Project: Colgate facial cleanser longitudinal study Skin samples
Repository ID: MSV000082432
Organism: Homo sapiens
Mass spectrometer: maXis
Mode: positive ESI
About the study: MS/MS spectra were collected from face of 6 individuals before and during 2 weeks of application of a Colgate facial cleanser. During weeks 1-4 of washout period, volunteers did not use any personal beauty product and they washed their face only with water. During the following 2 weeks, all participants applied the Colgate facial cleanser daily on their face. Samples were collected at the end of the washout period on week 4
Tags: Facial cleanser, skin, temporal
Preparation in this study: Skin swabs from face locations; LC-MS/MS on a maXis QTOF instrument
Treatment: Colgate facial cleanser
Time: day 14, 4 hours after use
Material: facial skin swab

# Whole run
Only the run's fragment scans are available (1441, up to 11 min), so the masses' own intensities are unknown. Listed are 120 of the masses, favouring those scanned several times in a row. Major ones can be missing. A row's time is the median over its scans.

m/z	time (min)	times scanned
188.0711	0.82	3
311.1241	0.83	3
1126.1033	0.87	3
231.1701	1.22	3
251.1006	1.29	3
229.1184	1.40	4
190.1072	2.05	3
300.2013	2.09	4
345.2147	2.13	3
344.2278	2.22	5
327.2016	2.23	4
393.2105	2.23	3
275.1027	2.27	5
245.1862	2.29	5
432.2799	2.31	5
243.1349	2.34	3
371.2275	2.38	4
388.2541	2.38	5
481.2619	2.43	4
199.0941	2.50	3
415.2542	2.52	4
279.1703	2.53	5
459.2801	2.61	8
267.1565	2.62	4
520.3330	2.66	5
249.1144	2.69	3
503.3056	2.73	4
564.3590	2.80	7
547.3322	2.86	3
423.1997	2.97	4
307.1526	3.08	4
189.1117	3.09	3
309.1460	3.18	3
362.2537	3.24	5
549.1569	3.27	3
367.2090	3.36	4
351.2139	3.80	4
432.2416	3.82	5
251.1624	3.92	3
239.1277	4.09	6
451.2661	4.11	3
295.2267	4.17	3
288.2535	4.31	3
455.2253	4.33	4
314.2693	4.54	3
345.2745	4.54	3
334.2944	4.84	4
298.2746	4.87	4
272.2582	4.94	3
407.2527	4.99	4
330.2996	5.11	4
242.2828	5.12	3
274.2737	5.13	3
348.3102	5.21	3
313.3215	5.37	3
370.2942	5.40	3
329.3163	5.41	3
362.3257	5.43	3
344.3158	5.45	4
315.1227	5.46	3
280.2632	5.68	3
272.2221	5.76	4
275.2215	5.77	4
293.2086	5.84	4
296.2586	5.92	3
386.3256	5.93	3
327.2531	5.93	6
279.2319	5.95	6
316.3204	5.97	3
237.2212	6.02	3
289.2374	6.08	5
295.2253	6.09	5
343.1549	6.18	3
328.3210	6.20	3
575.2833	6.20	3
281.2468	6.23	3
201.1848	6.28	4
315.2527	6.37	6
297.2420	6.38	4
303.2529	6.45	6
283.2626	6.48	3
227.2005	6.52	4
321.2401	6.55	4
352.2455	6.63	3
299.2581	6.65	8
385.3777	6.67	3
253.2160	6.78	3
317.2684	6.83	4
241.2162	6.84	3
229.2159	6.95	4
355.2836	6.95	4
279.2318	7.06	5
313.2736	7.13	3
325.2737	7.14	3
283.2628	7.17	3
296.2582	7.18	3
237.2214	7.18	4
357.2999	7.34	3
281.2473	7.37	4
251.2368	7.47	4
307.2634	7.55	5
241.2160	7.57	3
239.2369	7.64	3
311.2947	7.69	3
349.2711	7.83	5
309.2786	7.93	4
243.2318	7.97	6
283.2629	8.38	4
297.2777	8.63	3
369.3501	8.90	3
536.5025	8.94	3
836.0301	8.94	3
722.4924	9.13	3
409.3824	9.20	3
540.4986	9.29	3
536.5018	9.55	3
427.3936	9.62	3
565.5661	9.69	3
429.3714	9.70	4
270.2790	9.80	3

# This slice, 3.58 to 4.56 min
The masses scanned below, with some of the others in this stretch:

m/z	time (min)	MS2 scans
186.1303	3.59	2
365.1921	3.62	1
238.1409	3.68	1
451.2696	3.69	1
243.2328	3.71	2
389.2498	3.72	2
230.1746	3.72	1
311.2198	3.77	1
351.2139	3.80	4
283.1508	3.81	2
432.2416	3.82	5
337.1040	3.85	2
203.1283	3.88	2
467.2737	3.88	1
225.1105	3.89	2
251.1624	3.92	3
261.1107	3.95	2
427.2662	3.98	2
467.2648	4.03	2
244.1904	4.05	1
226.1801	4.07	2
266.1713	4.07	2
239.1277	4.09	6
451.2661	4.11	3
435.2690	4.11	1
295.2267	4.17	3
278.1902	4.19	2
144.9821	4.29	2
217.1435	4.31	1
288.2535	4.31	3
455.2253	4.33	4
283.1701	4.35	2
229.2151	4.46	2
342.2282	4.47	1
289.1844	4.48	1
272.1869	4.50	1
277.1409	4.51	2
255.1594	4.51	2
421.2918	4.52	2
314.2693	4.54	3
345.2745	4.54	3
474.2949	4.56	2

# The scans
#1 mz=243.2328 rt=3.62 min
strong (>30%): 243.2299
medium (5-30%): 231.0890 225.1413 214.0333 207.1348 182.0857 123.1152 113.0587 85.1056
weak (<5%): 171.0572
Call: Ion formula probably C15H31O2+. A better scan would help confirm this.

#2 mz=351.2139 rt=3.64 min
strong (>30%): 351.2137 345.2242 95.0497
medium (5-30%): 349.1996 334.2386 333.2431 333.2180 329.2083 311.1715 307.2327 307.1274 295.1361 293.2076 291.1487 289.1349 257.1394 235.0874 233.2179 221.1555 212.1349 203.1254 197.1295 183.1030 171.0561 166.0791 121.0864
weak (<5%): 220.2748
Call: Ion formula probably C20H31O5+. A better scan would help confirm this. Some main peaks are unassigned, so the spectrum may be mixed.

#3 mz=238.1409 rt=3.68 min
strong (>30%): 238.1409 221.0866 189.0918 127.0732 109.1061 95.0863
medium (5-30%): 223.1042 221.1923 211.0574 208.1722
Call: Ion formula probably C11H21NNaO3+. This ion alone may not settle the call.

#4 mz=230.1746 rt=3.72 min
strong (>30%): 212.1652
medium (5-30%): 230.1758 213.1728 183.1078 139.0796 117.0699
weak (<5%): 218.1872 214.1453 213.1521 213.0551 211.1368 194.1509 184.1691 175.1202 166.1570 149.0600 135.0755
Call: Likely formula C12H23NO3 ([M+H]+, ion C12H24NO3+).
Peak assignments: 230.1758 = precursor; 212.1652 = C12H22NO2+; 184.1691 = C11H22NO+; 117.0699 = C9H9+

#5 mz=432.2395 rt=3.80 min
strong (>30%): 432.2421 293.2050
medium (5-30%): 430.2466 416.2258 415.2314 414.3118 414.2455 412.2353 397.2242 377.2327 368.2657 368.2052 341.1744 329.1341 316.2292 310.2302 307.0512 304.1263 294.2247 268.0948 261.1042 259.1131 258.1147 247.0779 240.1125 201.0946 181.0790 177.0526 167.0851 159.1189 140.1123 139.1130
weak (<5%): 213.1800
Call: Mass differences fit HF to 412.2353, C3H9NO2 to 341.1744. No confident formula. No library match.

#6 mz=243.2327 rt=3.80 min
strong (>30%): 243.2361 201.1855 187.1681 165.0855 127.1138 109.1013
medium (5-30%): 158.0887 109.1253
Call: Ion formula probably C15H31O2+. A better scan would help confirm this.
Peak assignments: 201.1855 = C12H25O2+; 187.1681 = C11H23O2+; 109.1013 = C8H13+
Chance of each structure for C15H30O2 [M+H]+: 22% Isopropyl dodecanoate, CCCCCCCCCCCC(=O)OC(C)C; 5% propionyl dodecanoate, CCCCCCCCCCCC(=O)OCCC; 73% not listed

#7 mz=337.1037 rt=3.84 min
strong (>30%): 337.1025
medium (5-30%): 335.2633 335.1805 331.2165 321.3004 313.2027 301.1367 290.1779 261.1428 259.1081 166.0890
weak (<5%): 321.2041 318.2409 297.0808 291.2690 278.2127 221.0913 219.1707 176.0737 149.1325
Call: Ion formula probably C18H18NaO5+. This ion alone may not settle the call.

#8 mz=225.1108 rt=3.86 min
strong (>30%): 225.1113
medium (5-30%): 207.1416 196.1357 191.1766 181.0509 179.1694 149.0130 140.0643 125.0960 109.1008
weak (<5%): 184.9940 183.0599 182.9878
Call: Ion formula probably C10H18NaO4+. A better scan would help confirm this.

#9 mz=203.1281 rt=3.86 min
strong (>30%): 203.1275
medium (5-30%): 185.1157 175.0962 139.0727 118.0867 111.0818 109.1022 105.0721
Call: Ion formula probably C10H19O4+.

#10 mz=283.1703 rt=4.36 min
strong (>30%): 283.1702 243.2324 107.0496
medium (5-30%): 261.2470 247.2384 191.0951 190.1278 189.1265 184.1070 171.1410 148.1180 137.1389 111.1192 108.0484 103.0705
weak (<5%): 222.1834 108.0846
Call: Ion formula probably C19H23O2+. A better scan would help confirm this. Some main peaks are unassigned, so the spectrum may be mixed.

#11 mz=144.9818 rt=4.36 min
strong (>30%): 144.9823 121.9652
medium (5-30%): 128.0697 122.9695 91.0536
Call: Ion formula probably C2H7ClO3P+. Some main peaks are unassigned, so the spectrum may be mixed.

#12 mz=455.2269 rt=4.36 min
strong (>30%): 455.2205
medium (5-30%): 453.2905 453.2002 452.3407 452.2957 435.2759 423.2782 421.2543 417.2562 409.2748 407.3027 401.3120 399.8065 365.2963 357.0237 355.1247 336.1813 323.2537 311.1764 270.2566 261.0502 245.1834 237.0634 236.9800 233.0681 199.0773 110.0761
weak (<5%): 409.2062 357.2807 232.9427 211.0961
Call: Ion formula probably C21H36NaO9+. This ion alone may not settle the call.

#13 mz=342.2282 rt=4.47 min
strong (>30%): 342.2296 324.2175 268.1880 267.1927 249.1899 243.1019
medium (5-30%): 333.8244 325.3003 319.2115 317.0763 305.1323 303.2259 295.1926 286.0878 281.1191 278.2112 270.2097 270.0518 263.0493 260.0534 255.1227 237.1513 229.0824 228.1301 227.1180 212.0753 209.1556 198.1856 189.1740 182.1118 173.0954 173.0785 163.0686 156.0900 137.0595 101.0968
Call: Ion formula probably C18H32NO5+. A better scan would help confirm this.

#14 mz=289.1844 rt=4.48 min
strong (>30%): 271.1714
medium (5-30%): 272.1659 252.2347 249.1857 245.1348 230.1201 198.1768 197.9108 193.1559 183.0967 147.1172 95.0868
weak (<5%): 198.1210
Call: Ion formula probably C15H29O3S+. A better scan would help confirm this.

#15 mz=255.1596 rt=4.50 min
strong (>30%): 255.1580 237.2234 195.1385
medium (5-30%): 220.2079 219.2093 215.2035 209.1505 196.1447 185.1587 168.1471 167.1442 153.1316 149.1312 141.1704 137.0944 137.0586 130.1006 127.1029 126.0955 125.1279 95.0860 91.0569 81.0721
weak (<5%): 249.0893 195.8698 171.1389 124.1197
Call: Ion formula probably C14H23O4+.
Peak assignments: 255.1580 = precursor; 195.1385 = C12H19O2+; 171.1389 = C10H19O2+; 149.1312 = C11H17+; 137.0586 = C8H9O2+; 95.0860 = C7H11+

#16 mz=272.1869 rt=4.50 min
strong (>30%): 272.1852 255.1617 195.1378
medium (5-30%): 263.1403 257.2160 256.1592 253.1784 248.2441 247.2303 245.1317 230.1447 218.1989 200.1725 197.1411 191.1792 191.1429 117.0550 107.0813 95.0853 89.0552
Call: Ion formula probably C14H26NO4+. A better scan would help confirm this.

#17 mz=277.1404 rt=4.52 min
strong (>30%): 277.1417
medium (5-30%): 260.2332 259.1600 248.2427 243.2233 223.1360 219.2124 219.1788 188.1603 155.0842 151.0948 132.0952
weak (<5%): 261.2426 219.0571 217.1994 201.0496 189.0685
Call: Ion formula probably C14H22NaO4+. A better scan would help confirm this.

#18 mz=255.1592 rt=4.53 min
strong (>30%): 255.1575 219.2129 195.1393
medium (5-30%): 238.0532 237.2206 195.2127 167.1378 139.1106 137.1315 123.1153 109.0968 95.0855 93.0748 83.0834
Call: Ion formula probably C14H23O4+. A better scan would help confirm this.

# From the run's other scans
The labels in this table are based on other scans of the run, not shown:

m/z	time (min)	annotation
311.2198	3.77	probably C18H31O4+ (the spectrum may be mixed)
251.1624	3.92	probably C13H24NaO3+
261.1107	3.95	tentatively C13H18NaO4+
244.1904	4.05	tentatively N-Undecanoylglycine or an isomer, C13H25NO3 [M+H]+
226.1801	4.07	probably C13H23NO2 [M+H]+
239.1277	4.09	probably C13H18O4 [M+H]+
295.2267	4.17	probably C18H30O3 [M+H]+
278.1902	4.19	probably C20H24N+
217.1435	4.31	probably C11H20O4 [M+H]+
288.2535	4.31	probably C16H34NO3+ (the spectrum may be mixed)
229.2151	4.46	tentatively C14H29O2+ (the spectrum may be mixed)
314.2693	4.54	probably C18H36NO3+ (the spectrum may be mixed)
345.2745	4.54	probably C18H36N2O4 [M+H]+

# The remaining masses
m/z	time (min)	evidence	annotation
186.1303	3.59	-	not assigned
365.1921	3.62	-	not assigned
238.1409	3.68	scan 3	tentatively C11H21NNaO3+
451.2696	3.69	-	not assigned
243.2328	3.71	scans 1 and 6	tentatively C15H31O2+
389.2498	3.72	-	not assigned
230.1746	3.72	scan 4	probably C12H23NO3 [M+H]+
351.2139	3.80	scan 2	tentatively C20H31O5+ (the spectrum may be mixed)
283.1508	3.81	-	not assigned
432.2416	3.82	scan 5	not assigned
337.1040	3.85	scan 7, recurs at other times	tentatively C18H18NaO5+ (perhaps background, or a peak's tail)
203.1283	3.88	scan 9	tentatively C10H19O4+
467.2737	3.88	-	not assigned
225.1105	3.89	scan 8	tentatively C10H18NaO4+
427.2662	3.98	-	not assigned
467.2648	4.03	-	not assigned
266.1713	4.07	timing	probably [M+Na]+ of the molecule that gives 244.1904 (tentatively N-Undecanoylglycine or an isomer)
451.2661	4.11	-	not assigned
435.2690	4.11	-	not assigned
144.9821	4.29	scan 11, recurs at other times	tentatively C2H7ClO3P+ (the spectrum may be mixed) (perhaps background, or a peak's tail)
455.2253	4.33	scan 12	tentatively C21H36NaO9+
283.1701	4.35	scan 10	tentatively C19H23O2+ (the spectrum may be mixed)
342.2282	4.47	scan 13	tentatively C18H32NO5+
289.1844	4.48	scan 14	tentatively C15H29O3S+
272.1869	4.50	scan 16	tentatively C14H26NO4+
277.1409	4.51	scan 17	tentatively C14H22NaO4+
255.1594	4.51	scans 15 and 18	tentatively C14H23O4+
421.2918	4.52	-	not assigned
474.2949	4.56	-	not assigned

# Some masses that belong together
- At 4.05 min, 2 masses probably come from one molecule, tentatively N-Undecanoylglycine or an isomer (C13H25NO3): 244.1904 [M+H]+ and 266.1713 [M+Na]+.